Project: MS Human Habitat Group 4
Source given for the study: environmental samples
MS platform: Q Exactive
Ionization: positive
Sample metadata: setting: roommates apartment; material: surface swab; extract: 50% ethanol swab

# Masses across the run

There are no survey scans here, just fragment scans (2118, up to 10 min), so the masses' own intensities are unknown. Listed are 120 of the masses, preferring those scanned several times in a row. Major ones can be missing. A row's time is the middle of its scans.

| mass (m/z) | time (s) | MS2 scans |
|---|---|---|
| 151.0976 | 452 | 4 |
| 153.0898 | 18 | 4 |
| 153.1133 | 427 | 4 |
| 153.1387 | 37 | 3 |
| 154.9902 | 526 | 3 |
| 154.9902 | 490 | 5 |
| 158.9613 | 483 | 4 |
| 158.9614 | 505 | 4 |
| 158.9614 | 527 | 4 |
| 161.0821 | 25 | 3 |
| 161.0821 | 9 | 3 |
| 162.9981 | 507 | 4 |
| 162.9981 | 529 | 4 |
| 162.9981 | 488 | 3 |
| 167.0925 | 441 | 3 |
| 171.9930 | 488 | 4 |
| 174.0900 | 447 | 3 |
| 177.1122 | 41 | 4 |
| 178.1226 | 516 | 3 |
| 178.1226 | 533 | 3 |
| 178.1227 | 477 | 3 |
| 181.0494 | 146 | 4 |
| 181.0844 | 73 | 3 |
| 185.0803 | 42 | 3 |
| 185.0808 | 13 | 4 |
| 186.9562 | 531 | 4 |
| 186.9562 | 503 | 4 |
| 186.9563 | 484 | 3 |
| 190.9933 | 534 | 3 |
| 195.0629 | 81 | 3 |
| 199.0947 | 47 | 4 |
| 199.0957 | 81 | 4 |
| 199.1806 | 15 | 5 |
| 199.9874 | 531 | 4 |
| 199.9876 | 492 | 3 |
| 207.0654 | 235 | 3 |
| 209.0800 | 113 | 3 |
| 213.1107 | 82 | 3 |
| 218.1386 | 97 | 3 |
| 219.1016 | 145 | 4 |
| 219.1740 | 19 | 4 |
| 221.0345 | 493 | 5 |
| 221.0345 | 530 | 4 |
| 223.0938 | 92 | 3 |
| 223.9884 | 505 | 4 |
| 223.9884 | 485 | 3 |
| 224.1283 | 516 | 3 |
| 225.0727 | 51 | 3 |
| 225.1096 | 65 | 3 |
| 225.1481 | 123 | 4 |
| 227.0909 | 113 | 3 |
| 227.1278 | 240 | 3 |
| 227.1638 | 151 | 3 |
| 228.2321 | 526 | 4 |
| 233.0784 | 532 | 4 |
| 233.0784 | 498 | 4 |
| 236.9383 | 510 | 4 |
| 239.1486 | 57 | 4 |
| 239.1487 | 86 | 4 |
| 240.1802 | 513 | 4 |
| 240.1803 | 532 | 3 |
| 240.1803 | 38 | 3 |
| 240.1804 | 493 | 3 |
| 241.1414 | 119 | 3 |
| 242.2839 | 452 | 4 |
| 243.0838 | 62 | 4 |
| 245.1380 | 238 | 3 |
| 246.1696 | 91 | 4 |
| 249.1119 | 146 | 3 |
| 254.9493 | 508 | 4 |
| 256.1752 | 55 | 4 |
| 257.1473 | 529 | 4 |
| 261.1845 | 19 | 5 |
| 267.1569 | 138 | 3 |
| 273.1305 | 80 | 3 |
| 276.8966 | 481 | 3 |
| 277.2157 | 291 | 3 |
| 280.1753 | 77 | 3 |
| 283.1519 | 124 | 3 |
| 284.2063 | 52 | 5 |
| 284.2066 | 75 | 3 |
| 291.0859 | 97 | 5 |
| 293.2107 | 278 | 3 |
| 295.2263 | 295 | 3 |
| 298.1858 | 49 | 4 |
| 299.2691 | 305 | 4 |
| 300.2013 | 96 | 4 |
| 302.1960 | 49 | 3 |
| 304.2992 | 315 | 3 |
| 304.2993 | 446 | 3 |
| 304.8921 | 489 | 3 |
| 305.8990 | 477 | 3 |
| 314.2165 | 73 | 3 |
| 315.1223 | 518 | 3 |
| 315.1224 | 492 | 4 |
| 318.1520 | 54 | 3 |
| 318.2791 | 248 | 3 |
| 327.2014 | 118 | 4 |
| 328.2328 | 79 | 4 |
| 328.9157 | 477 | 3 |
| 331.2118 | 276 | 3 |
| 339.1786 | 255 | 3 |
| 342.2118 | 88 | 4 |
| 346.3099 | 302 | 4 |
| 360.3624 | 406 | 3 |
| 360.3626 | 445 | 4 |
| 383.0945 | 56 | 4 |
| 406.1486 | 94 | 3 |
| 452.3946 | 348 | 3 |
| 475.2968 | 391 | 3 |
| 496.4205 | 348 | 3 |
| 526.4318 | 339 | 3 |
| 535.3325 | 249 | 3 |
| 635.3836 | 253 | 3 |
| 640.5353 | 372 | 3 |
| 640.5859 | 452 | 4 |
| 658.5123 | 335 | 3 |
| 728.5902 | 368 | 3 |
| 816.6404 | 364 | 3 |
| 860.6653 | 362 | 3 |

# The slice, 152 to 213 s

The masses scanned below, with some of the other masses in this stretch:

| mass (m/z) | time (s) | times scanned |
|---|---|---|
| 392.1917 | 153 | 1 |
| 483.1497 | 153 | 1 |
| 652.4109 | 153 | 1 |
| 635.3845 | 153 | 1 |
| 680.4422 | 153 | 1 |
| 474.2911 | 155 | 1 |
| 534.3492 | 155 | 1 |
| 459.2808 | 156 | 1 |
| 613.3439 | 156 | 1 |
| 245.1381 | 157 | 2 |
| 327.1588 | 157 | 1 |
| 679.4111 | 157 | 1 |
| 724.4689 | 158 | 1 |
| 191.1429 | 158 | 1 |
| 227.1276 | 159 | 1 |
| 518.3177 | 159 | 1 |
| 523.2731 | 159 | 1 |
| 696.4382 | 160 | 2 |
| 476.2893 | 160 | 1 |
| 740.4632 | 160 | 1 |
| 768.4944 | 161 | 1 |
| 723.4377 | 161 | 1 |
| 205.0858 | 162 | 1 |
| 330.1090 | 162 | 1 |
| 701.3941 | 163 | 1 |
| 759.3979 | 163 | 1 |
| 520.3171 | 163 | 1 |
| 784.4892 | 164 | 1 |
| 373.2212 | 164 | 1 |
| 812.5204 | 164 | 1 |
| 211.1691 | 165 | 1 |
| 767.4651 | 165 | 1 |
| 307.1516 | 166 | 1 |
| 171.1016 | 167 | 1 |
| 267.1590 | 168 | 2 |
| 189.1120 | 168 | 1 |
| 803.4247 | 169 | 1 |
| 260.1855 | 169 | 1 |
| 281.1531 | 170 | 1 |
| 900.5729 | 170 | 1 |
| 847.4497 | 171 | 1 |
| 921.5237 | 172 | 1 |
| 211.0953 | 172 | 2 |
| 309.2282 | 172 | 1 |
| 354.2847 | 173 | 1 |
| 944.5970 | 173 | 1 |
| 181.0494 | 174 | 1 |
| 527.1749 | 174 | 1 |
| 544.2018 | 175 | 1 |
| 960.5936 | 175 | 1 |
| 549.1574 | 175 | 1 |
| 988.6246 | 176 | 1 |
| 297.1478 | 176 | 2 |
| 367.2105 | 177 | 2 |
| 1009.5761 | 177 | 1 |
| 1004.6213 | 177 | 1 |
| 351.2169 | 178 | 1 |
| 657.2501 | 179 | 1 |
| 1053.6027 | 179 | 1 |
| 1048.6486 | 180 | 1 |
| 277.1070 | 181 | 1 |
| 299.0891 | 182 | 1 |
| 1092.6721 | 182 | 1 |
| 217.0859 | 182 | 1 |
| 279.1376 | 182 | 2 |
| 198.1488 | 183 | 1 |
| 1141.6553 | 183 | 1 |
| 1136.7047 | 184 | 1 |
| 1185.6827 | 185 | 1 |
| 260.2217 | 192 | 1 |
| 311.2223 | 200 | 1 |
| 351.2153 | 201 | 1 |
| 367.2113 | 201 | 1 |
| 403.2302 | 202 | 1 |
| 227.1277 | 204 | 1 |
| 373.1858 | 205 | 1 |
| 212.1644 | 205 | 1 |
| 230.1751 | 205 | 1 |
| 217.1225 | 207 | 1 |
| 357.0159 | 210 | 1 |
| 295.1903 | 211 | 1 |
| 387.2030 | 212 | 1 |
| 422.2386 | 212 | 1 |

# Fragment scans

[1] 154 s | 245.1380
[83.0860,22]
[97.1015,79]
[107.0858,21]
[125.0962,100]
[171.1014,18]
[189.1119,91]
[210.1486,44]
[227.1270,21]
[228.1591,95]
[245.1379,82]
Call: Composition C12H21O5+; not identified further. Confidence 0.99.
Peak formulas, by exact mass:
245.1379 = C12H21O5+ (precursor)
227.1270 = C12H19O4+
189.1119 = C9H17O4+
171.1014 = C9H15O3+
125.0962 = C8H13O+
107.0858 = C8H11+
97.1015 = C7H13+
83.0860 = C6H11+

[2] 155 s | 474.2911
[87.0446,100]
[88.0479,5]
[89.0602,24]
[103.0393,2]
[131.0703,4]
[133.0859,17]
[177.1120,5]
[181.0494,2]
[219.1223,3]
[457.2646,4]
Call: Likely formula C20H40O11 ([M+NH4]+, ion C20H44NO11+). Confidence 1.00. Class: Organooxygen compounds.
Peak formulas, by exact mass:
177.1120 = C8H17O4+
89.0602 = C4H9O2+
87.0446 = C4H7O2+
Possible structures for C20H40O11 [M+NH4]+ (probability):
CC(=O)OCCOCCOCCOCCOCCOCCOCCOCCOCCO (in silico) 23%
something else 77%

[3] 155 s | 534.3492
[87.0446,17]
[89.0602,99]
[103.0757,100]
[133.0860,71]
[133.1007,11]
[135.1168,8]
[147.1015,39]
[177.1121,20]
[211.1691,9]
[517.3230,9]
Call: Likely formula C23H48O12 ([M+NH4]+, ion C23H52NO12+). Confidence 1.00. Class: Organooxygen compounds.
Peak formulas, by exact mass:
517.3230 = C23H49O12+
211.1691 = C13H23O2+
177.1121 = C8H17O4+
147.1015 = C7H15O3+
135.1168 = C10H15+
103.0757 = C5H11O2+
89.0602 = C4H9O2+
87.0446 = C4H7O2+
Possible structures for C23H48O12 [M+NH4]+ (probability):
COCCOCCOCCOCCOCCOCCOCCOCCOCCOCCOCCO 47%
something else 53%

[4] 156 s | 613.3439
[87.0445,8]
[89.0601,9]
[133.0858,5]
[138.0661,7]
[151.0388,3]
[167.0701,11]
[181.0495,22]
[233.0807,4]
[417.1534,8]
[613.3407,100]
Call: Small ions: 138.0661 C6H8N3O+, 89.0601 C4H9O2+, 87.0445 C4H7O2+. No formula scored well. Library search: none.

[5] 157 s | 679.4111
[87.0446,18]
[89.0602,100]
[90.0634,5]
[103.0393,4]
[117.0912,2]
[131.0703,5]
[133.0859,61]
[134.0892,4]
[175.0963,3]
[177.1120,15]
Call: [M+H]+ of C30H62O16, probably HO-PEG15-OH, OCCOCCOCCOCCOCCOCCOCCOCCOCCOCCOCCOCCOCCOCCOCCO. Confidence 0.86. Class: Organooxygen compounds.
Peak formulas, by exact mass:
177.1120 = C8H17O4+
131.0703 = C6H11O3+
89.0602 = C4H9O2+
87.0446 = C4H7O2+
Possible structures for C30H62O16 [M+H]+ (probability):
HO-PEG15-OH, OCCOCCOCCOCCOCCOCCOCCOCCOCCOCCOCCOCCOCCOCCOCCO 86%
something else 14%

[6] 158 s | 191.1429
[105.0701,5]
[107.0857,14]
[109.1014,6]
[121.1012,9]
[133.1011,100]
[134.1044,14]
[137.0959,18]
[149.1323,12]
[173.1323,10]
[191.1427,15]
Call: Composition C13H19O+; not identified further. Confidence 1.00.
Peak formulas, by exact mass:
191.1427 = C13H19O+ (precursor)
173.1323 = C13H17+
149.1323 = C11H17+
137.0959 = C9H13O+
121.1012 = C9H13+
109.1014 = C8H13+
107.0857 = C8H11+
105.0701 = C8H9+

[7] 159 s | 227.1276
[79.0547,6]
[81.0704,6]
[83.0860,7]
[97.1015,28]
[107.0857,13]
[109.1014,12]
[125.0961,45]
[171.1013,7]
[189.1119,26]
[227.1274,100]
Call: Composition C12H19O4+; not identified further. Confidence 1.00.
Peak formulas, by exact mass:
227.1274 = C12H19O4+ (precursor)
189.1119 = C9H17O4+
171.1013 = C9H15O3+
125.0961 = C8H13O+
109.1014 = C8H13+
107.0857 = C8H11+
97.1015 = C7H13+
83.0860 = C6H11+
81.0704 = C6H9+
79.0547 = C6H7+

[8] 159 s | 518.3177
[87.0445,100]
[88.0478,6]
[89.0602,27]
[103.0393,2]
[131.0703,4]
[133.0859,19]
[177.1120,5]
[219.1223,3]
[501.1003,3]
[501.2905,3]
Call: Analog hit: undecaethylene glycol | OCCOCCOCCOCCOCCOCCOCCOCCOCCOCCOCCO | [M+NH4]+ | delta -2.0157 | -H2. 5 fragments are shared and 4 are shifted. So [M+NH4]+ of C22H44O12. Reads as two fewer hydrogens (one more ring or double bond). The link is tentative.
Peak formulas, by exact mass:
501.2905 = C22H45O12+
219.1223 = C10H19O5+
177.1120 = C8H17O4+
131.0703 = C6H11O3+
89.0602 = C4H9O2+
87.0445 = C4H7O2+

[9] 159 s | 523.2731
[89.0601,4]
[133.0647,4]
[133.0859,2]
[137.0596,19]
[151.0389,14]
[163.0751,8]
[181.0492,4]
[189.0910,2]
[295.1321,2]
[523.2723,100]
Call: Comes out with scan 8, and the two masses fit one molecule, C22H44O12, as [M+NH4]+ there and [M+Na]+ here. So this ion is probably C22H44NaO12+.
Peak formulas, by exact mass:
523.2723 = C22H44NaO12+ (precursor)
189.0910 = C12H13O2+
181.0492 = C9H9O4+
163.0751 = C10H11O2+
151.0389 = C8H7O3+
137.0596 = C8H9O2+
133.0647 = C9H9O+
89.0601 = C4H9O2+

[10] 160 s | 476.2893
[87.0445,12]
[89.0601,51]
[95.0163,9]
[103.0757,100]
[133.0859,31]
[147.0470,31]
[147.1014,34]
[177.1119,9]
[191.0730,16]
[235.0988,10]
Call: Best ion formula, uncertain: C20H46NO9S+. Confidence 0.69.
Peak formulas, by exact mass:
177.1119 = C8H17O4+
147.1014 = C7H15O3+
147.0470 = C6H11O2S+
103.0757 = C5H11O2+
95.0163 = C2H7O2S+
89.0601 = C4H9O2+
87.0445 = C4H7O2+

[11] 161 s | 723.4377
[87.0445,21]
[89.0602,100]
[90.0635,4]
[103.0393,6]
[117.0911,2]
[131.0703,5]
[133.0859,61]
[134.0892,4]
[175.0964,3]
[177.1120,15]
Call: HO-PEG16-OH, OCCOCCOCCOCCOCCOCCOCCOCCOCCOCCOCCOCCOCCOCCOCCOCCO; C32H66O17, [M+H]+. No standard was run. Confidence 0.95.
Peak formulas, by exact mass:
177.1120 = C8H17O4+
131.0703 = C6H11O3+
103.0393 = C4H7O3+
89.0602 = C4H9O2+
87.0445 = C4H7O2+
Possible structures for C32H66O17 [M+H]+ (probability):
HO-PEG16-OH, OCCOCCOCCOCCOCCOCCOCCOCCOCCOCCOCCOCCOCCOCCOCCOCCO 95%
something else 5%

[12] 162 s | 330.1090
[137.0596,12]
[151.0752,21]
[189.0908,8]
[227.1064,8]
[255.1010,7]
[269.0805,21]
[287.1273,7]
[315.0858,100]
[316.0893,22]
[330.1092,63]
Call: Reads as metal adduct ion. Confidence 0.56.

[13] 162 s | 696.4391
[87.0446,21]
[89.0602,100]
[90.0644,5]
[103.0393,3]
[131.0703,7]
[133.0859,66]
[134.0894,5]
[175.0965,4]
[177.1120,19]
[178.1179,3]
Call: Elutes with scan 5, and the two masses fit one molecule, C30H62O16, as [M+H]+ there and [M+NH4]+ here. [M+NH4]+ of C30H62O16, probably HO-PEG15-OH, OCCOCCOCCOCCOCCOCCOCCOCCOCCOCCOCCOCCOCCOCCOCCO. Confidence 0.88. Class: Organooxygen compounds.
Peak formulas, by exact mass:
177.1120 = C8H17O4+
175.0965 = C8H15O4+
131.0703 = C6H11O3+
89.0602 = C4H9O2+
87.0446 = C4H7O2+
Possible structures for C30H62O16 [M+NH4]+ (probability):
HO-PEG15-OH, OCCOCCOCCOCCOCCOCCOCCOCCOCCOCCOCCOCCOCCOCCOCCO 88%
something else 12%

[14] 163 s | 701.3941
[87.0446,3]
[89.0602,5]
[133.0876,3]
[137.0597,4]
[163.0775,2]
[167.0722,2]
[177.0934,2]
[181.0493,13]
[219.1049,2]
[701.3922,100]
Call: [M+Na]+ of C30H62O16, probably HO-PEG15-OH, OCCOCCOCCOCCOCCOCCOCCOCCOCCOCCOCCOCCOCCOCCOCCO. This ion alone may not settle the call. Confidence 0.82.
Peak formulas, by exact mass:
701.3922 = C30H62NaO16+ (precursor)
181.0493 = C9H9O4+
137.0597 = C8H9O2+
89.0602 = C4H9O2+
87.0446 = C4H7O2+

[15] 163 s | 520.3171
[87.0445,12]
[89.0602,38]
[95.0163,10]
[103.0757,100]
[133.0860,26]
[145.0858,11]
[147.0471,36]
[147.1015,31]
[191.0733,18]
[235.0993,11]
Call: Best ion formula, uncertain: C22H50NO10S+. Confidence 0.85.
Peak formulas, by exact mass:
191.0733 = C8H15O3S+
147.1015 = C7H15O3+
147.0471 = C6H11O2S+
145.0858 = C7H13O3+
103.0757 = C5H11O2+
95.0163 = C2H7O2S+
89.0602 = C4H9O2+
87.0445 = C4H7O2+

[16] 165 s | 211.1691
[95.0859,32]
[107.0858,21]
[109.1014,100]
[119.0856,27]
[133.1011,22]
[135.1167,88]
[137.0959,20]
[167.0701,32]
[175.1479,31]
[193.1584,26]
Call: Likely formula C13H22O2 ([M+H]+, ion C13H23O2+). Confidence 0.83.
Peak formulas, by exact mass:
193.1584 = C13H21O+
175.1479 = C13H19+
137.0959 = C9H13O+
135.1167 = C10H15+
109.1014 = C8H13+
107.0858 = C8H11+
95.0859 = C7H11+

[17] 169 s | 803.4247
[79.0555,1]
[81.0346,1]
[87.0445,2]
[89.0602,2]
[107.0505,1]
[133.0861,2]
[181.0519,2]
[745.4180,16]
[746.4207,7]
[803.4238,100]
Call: Small ions: 89.0602 C4H9O2+, 87.0445 C4H7O2+. No formula scored well. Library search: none.

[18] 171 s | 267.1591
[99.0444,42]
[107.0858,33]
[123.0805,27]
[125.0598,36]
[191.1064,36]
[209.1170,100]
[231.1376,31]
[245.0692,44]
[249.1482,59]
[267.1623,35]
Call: Likely formula C15H22O4 ([M+H]+, ion C15H23O4+). Confidence 0.79.
Peak formulas, by exact mass:
267.1623 = C15H23O4+ (precursor)
249.1482 = C15H21O3+
231.1376 = C15H19O2+
209.1170 = C12H17O3+
191.1064 = C12H15O2+
125.0598 = C7H9O2+
123.0805 = C8H11O+
107.0858 = C8H11+
99.0444 = C5H7O2+

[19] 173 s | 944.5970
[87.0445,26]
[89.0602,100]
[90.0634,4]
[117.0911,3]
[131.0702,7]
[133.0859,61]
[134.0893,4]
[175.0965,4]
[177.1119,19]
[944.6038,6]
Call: Best ion formula, uncertain: C42H90NO21+. Confidence 0.61.
Peak formulas, by exact mass:
944.6038 = C42H90NO21+ (precursor)
177.1119 = C8H17O4+
175.0965 = C8H15O4+
131.0702 = C6H11O3+
89.0602 = C4H9O2+
87.0445 = C4H7O2+

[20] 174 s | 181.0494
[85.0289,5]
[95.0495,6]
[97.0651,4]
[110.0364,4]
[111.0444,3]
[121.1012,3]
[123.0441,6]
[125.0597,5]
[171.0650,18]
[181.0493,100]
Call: [M+H-H2O]+ of C9H10O5; best candidate, uncertain: Syringic acid, COc1cc(C(=O)O)cc(OC)c1O. Confidence 0.56.
Peak formulas, by exact mass:
181.0493 = C9H9O4+ (precursor)
125.0597 = C7H9O2+
123.0441 = C7H7O2+
111.0444 = C6H7O2+
110.0364 = C6H6O2+•
97.0651 = C6H9O+
95.0495 = C6H7O+
85.0289 = C4H5O2+
Possible structures for C9H10O5 [M+H-H2O]+ (probability):
Syringic acid, COc1cc(C(=O)O)cc(OC)c1O 56%
3-Hydroxy-4,5-dimethoxybenzoic acid, COc1cc(C(=O)O)cc(O)c1OC 4%
something else 40%

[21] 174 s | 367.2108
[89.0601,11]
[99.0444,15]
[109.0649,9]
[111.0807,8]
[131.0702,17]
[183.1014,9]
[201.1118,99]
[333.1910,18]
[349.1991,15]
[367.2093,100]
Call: Tentative formulas, best first: C20H31O6+ 0.83. Under C20H31O6+: assigned ions: 201.1118 C10H17O4+, 183.1014 C10H15O3+, 131.0702 C6H11O3+, 111.0807 C7H11O+, 109.0649 C7H9O+, 99.0444 C5H7O2+, 89.0601 C4H9O2+. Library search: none.

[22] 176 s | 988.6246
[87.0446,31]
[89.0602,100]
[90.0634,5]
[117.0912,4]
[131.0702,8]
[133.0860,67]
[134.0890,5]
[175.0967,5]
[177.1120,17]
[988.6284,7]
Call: Best ion formula, uncertain: C44H94NO22+. Confidence 0.52.
Peak formulas, by exact mass:
988.6284 = C44H94NO22+ (precursor)
177.1120 = C8H17O4+
175.0967 = C8H15O4+
131.0702 = C6H11O3+
89.0602 = C4H9O2+
87.0446 = C4H7O2+
Possible structures for C44H90O22 [M+NH4]+ (probability):
OCCOCCOCCOCCOCCOCCOCCOCCOCCOCCOCCCCOCCOCCOCCOCCOCCOCCOCCOCCOCCOCCO 8%
CCOCCOCCOCCOCCOCCOCCOCCOCCOCCOCCOCCOCCOCCOCCOCCOCCOCCOCCOCCOCCOCCO (in silico) 8%
something else 84%

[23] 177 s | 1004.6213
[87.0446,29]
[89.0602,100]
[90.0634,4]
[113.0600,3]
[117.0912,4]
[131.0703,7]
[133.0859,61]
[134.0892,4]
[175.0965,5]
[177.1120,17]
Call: [M+NH4]+ of C44H90O23, probably OCCOCCOCCOCCOCCOCCOCCOCCOCCOCCOCCOCCOCCOCCOCCOCCOCCOCCOCCOCCOCCOCCO. Confidence 0.75. Class: Organooxygen compounds.
Peak formulas, by exact mass:
177.1120 = C8H17O4+
175.0965 = C8H15O4+
131.0703 = C6H11O3+
89.0602 = C4H9O2+
87.0446 = C4H7O2+
Possible structures for C44H90O23 [M+NH4]+ (probability):
OCCOCCOCCOCCOCCOCCOCCOCCOCCOCCOCCOCCOCCOCCOCCOCCOCCOCCOCCOCCOCCOCCO 75%
something else 25%

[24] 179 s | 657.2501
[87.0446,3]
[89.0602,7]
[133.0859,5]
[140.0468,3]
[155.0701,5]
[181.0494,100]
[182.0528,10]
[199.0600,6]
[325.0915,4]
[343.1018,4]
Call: Best ion formula, uncertain: C34H41O13+. Confidence 0.83.
Peak formulas, by exact mass:
343.1018 = C15H19O9+
325.0915 = C15H17O8+
199.0600 = C9H11O5+
181.0494 = C9H9O4+
155.0701 = C8H11O3+
89.0602 = C4H9O2+

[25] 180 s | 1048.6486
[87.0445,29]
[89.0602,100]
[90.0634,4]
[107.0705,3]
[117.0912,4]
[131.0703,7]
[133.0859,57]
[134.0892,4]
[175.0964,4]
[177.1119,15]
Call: [M+NH4]+ of C46H94O24; best candidate, uncertain: OCCOCCOCCOCCOCCOCCOCCOCCOCCOCCOCCOCCOCCOCCOCCOCCOCCOCCOCCOCCOCCOCCOCCO. Confidence 0.67.
Peak formulas, by exact mass:
177.1119 = C8H17O4+
175.0964 = C8H15O4+
131.0703 = C6H11O3+
89.0602 = C4H9O2+
87.0445 = C4H7O2+
Possible structures for C46H94O24 [M+NH4]+ (probability):
OCCOCCOCCOCCOCCOCCOCCOCCOCCOCCOCCOCCOCCOCCOCCOCCOCCOCCOCCOCCOCCOCCOCCO 67%
something else 33%

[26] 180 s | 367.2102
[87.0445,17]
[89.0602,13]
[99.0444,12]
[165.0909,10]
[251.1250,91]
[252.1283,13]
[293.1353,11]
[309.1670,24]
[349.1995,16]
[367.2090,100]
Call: Reads as magnesium adduct ion (MgC16H36O5Cl+). Confidence 0.67.

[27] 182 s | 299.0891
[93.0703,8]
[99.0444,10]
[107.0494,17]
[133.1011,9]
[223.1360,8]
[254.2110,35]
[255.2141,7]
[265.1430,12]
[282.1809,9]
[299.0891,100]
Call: Likely formula C15H16O5 ([M+Na]+, ion C15H16NaO5+). Confidence 0.77.
Peak formulas, by exact mass:
299.0891 = C15H16NaO5+ (precursor)
107.0494 = C7H7O+
99.0444 = C5H7O2+
93.0703 = C7H9+

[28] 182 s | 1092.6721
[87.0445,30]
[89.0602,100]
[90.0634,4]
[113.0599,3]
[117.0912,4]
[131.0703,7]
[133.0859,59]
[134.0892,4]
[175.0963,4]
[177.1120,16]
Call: [M+NH4]+ of C48H98O25, probably OCCOCCOCCOCCOCCOCCOCCOCCOCCOCCOCCOCCOCCOCCOCCOCCOCCOCCOCCOCCOCCOCCOCCOCCO. Confidence 0.71.
Peak formulas, by exact mass:
177.1120 = C8H17O4+
131.0703 = C6H11O3+
89.0602 = C4H9O2+
87.0445 = C4H7O2+
Possible structures for C48H98O25 [M+NH4]+ (probability):
OCCOCCOCCOCCOCCOCCOCCOCCOCCOCCOCCOCCOCCOCCOCCOCCOCCOCCOCCOCCOCCOCCOCCOCCO 71%
something else 29%

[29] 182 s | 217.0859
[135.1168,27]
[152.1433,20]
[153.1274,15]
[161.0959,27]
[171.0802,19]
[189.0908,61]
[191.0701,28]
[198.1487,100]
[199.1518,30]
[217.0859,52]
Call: Composition C13H13O3+; not identified further. Some main peaks are unassigned, so the spectrum may be mixed.

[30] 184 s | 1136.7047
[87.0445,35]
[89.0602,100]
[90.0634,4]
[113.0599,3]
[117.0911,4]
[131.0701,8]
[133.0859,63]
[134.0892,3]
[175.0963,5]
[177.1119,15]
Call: [M+NH4]+ of C50H102O26; best candidate, uncertain: OCCOCCOCCOCCOCCOCCOCCOCCOCCOCCOCCOCCOCCOCCOCCOCCOCCOCCOCCOCCOCCOCCOCCOCCOCCO. Confidence 0.67.
Peak formulas, by exact mass:
177.1119 = C8H17O4+
175.0963 = C8H15O4+
131.0701 = C6H11O3+
89.0602 = C4H9O2+
87.0445 = C4H7O2+
Possible structures for C50H102O26 [M+NH4]+ (probability):
OCCOCCOCCOCCOCCOCCOCCOCCOCCOCCOCCOCCOCCOCCOCCOCCOCCOCCOCCOCCOCCOCCOCCOCCOCCO 67%
something else 33%

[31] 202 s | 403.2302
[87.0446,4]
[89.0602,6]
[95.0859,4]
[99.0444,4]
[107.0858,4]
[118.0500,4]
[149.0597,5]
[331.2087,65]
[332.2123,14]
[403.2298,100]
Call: Tentative formulas, best first: C24H35O3S+ 0.80. Under C24H35O3S+: assigned product ions: 331.2087 C21H31OS+, 149.0597 C9H9O2+, 107.0858 C8H11+, 99.0444 C5H7O2+, 95.0859 C7H11+, 87.0446 C4H7O2+. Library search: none.

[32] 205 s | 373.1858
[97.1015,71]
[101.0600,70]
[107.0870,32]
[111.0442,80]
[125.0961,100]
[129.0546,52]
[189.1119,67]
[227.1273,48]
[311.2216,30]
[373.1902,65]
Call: Neutral losses: C6H10O4 to 227.1273. Tentative formulas, best first: C18H29O8+ 0.79. Under C18H29O8+: assigned product ions: 227.1273 C12H19O4+, 189.1119 C9H17O4+, 129.0546 C6H9O3+, 125.0961 C8H13O+, 111.0442 C6H7O2+, 101.0600 C5H9O2+, 97.1015 C7H13+. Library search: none.

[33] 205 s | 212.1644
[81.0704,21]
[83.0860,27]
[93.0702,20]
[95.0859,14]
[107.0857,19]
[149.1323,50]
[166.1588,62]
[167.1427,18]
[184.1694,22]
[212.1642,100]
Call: Composition C12H22NO2+; not identified further. Confidence 1.00.
Peak formulas, by exact mass:
212.1642 = C12H22NO2+ (precursor)
184.1694 = C11H22NO+
167.1427 = C11H19O+
166.1588 = C11H20N+
149.1323 = C11H17+
107.0857 = C8H11+
95.0859 = C7H11+
93.0702 = C7H9+
83.0860 = C6H11+
81.0704 = C6H9+

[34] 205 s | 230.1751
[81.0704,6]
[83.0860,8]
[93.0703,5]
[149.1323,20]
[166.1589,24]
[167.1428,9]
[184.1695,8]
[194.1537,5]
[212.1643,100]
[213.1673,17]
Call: Likely formula C12H23NO3 ([M+H]+, ion C12H24NO3+). Confidence 0.97.
Peak formulas, by exact mass:
212.1643 = C12H22NO2+
194.1537 = C12H20NO+
184.1695 = C11H22NO+
167.1428 = C11H19O+
166.1589 = C11H20N+
149.1323 = C11H17+
93.0703 = C7H9+
83.0860 = C6H11+
81.0704 = C6H9+
Possible structures for C12H23NO3 [M+H]+ (probability):
12-amino-12-oxododecanoic acid, NC(=O)CCCCCCCCCCC(=O)O (in silico) 21%
something else 79%

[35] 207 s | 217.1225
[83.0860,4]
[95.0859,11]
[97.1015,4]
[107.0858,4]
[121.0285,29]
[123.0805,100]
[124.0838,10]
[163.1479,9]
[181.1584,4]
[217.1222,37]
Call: Composition C14H17O2+; not identified further. Confidence 0.99.
Peak formulas, by exact mass:
217.1222 = C14H17O2+ (precursor)
123.0805 = C8H11O+
121.0285 = C7H5O2+
95.0859 = C7H11+
83.0860 = C6H11+

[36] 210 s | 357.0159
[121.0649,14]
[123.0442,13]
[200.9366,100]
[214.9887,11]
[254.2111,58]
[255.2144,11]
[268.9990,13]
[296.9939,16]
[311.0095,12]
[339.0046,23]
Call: Small ions: 123.0442 C7H7O2+, 121.0649 C8H9O+. No formula scored well. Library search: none.

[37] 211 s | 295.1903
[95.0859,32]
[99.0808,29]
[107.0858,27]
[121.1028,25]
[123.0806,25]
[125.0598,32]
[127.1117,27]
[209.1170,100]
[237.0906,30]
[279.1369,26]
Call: Likely formula C17H26O4 ([M+H]+, ion C17H27O4+). Confidence 0.87.
Peak formulas, by exact mass:
209.1170 = C12H17O3+
127.1117 = C8H15O+
125.0598 = C7H9O2+
123.0806 = C8H11O+
107.0858 = C8H11+
99.0808 = C6H11O+
95.0859 = C7H11+

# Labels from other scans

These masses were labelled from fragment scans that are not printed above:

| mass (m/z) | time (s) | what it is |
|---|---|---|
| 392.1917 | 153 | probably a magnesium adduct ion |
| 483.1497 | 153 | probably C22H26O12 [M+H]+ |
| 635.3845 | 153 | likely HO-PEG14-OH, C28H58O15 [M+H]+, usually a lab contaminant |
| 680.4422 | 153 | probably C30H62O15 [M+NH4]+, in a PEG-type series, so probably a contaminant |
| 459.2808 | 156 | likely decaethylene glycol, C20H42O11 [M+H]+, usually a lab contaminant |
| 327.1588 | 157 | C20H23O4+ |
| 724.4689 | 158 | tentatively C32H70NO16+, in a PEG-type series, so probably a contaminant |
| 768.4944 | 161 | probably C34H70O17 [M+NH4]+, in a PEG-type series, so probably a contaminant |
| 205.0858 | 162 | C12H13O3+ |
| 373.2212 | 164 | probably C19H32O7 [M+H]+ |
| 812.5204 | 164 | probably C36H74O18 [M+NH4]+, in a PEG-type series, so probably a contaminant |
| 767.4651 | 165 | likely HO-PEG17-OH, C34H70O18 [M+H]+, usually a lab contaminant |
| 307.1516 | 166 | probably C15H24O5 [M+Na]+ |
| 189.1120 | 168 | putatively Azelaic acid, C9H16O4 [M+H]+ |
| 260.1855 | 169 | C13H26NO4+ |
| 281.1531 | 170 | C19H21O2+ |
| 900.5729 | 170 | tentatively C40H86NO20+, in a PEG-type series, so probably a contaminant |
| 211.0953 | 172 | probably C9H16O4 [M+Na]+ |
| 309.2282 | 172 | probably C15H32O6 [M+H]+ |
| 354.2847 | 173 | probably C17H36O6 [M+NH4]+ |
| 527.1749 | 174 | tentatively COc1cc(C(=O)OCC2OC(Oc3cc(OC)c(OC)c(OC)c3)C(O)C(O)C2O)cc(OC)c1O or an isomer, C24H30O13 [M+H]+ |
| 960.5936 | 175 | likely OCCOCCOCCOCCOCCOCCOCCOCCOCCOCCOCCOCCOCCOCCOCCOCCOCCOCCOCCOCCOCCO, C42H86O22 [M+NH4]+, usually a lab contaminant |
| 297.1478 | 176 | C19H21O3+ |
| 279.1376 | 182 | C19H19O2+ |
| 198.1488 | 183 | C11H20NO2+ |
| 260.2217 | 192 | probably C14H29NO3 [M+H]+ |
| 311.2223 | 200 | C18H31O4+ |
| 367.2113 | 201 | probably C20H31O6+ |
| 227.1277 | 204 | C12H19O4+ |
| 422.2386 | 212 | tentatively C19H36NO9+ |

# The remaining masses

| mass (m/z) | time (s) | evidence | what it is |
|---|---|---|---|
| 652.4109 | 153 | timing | probably [M+NH4]+ of the molecule that gives 635.3845 (likely HO-PEG14-OH), usually a lab contaminant |
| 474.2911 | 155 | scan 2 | probably C20H40O11 [M+NH4]+, in a PEG-type series, so probably a contaminant |
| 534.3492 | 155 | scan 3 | probably C23H48O12 [M+NH4]+, in a PEG-type series, so probably a contaminant |
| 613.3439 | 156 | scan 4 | no label |
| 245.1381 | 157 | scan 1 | C12H21O5+ |
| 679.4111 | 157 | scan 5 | likely HO-PEG15-OH, C30H62O16 [M+H]+, usually a lab contaminant |
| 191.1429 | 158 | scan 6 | C13H19O+ |
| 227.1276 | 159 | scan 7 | C12H19O4+ |
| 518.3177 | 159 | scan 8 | probably C22H44O12 [M+NH4]+, in a PEG-type series, so probably a contaminant |
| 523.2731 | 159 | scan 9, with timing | probably [M+Na]+ of the molecule that gives 518.3177 (C22H44O12), in a PEG-type series, so probably a contaminant |
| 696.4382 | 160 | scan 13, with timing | probably [M+NH4]+ of the molecule that gives 679.4111 (likely HO-PEG15-OH), usually a lab contaminant |
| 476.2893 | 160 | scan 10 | tentatively C20H46NO9S+ |
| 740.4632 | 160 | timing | probably [M+NH4]+ of the molecule that gives 723.4377 (HO-PEG16-OH), usually a lab contaminant |
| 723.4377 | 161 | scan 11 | HO-PEG16-OH, C32H66O17 [M+H]+, usually a lab contaminant |
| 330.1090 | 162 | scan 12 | probably a metal adduct ion |
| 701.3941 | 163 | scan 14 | likely HO-PEG15-OH, C30H62O16 [M+Na]+, usually a lab contaminant |
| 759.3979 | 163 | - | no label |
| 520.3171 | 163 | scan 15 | tentatively C22H50NO10S+ |
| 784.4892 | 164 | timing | probably [M+NH4]+ of the molecule that gives 767.4651 (likely HO-PEG17-OH), usually a lab contaminant |
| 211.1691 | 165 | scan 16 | probably C13H22O2 [M+H]+ |
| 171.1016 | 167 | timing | probably [M+H-H2O]+ of the molecule that gives 189.1120 (putatively Azelaic acid) |
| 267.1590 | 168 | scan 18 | probably C15H22O4 [M+H]+ |
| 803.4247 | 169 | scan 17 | no label |
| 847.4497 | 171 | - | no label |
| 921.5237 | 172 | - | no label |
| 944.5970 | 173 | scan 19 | tentatively C42H90NO21+, in a PEG-type series, so probably a contaminant |
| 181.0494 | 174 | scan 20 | tentatively Syringic acid, C9H10O5 [M+H-H2O]+ |
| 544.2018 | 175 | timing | probably [M+NH4]+ of the molecule that gives 527.1749 (C24H30O13) |
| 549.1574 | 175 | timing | probably [M+Na]+ of the molecule that gives 527.1749 (C24H30O13) |
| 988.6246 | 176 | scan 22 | tentatively C44H94NO22+, in a PEG-type series, so probably a contaminant |
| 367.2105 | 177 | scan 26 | probably a magnesium adduct ion |
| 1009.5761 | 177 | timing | probably [M+Na]+ of the molecule that gives 1004.6213 (C44H90O23), usually a lab contaminant |
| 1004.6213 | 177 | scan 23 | likely OCCOCCOCCOCCOCCOCCOCCOCCOCCOCCOCCOCCOCCOCCOCCOCCOCCOCCOCCOCCOCCOCCO, C44H90O23 [M+NH4]+, usually a lab contaminant |
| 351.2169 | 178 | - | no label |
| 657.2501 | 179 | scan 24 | tentatively C34H41O13+ |
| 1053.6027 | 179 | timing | probably [M+Na]+ of the molecule that gives 1048.6486 (C46H94O24), usually a lab contaminant |
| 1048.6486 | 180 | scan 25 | tentatively OCCOCCOCCOCCOCCOCCOCCOCCOCCOCCOCCOCCOCCOCCOCCOCCOCCOCCOCCOCCOCCOCCOCCO, C46H94O24 [M+NH4]+, usually a lab contaminant |
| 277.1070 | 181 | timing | probably [M+H]+ of the molecule that gives 299.0891 (C15H16O5) |
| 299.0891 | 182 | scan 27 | probably C15H16O5 [M+Na]+ |
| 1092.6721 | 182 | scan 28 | likely OCCOCCOCCOCCOCCOCCOCCOCCOCCOCCOCCOCCOCCOCCOCCOCCOCCOCCOCCOCCOCCOCCOCCOCCO, C48H98O25 [M+NH4]+, usually a lab contaminant |
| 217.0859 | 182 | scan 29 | probably C13H13O3+ (the spectrum may be mixed) |
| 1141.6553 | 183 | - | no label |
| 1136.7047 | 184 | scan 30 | tentatively OCCOCCOCCOCCOCCOCCOCCOCCOCCOCCOCCOCCOCCOCCOCCOCCOCCOCCOCCOCCOCCOCCOCCOCCOCCO, C50H102O26 [M+NH4]+, usually a lab contaminant |
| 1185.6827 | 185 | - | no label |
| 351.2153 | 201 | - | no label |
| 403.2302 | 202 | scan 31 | no label |
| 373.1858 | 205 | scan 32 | no label |
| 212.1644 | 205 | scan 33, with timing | probably [M+H-H2O]+ of the molecule that gives 230.1751 (C12H23NO3) |
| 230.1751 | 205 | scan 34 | probably C12H23NO3 [M+H]+ |
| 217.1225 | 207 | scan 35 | C14H17O2+ |
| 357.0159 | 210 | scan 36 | no label |
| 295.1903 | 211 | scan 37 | probably C17H26O4 [M+H]+ |
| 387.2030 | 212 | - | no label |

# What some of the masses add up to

- At 153 s, 2 masses probably come from one molecule, likely HO-PEG14-OH (C28H58O15), usually a lab contaminant: 635.3845 [M+H]+ and 652.4109 [M+NH4]+.
- At 157 s, 2 masses probably come from one molecule, likely HO-PEG15-OH (C30H62O16), usually a lab contaminant: 679.4111 [M+H]+ and 696.4382 [M+NH4]+.
- At 159 s, 2 masses probably come from one molecule, C22H44O12, in a PEG-type series, so probably a contaminant: 518.3177 [M+NH4]+ and 523.2731 [M+Na]+.
- At 161 s, 2 masses probably come from one molecule, HO-PEG16-OH (C32H66O17), usually a lab contaminant: 723.4377 [M+H]+ and 740.4632 [M+NH4]+.
- At 165 s, 2 masses probably come from one molecule, likely HO-PEG17-OH (C34H70O18), usually a lab contaminant: 767.4651 [M+H]+ and 784.4892 [M+NH4]+.
- At 168 s, 2 masses probably come from one molecule, putatively Azelaic acid (C9H16O4): 189.1120 [M+H]+ and 171.1016 [M+H-H2O]+.
- At 174 s, 3 masses probably come from one molecule, tentatively COc1cc(C(=O)OCC2OC(Oc3cc(OC)c(OC)c(OC)c3)C(O)C(O)C2O)cc(OC)c1O or an isomer (C24H30O13): 527.1749 [M+H]+, 549.1574 [M+Na]+ and 544.2018 [M+NH4]+.
- At 177 s, 2 masses probably come from one molecule, likely OCCOCCOCCOCCOCCOCCOCCOCCOCCOCCOCCOCCOCCOCCOCCOCCOCCOCCOCCOCCOCCOCCO (C44H90O23), usually a lab contaminant: 1004.6213 [M+NH4]+ and 1009.5761 [M+Na]+.
- At 180 s, 2 masses probably come from one molecule, tentatively OCCOCCOCCOCCOCCOCCOCCOCCOCCOCCOCCOCCOCCOCCOCCOCCOCCOCCOCCOCCOCCOCCOCCO (C46H94O24), usually a lab contaminant: 1048.6486 [M+NH4]+ and 1053.6027 [M+Na]+.
- At 182 s, 2 masses probably come from one molecule, C15H16O5: 299.0891 [M+Na]+ and 277.1070 [M+H]+.
- At 205 s, 2 masses probably come from one molecule, C12H23NO3: 230.1751 [M+H]+ and 212.1644 [M+H-H2O]+.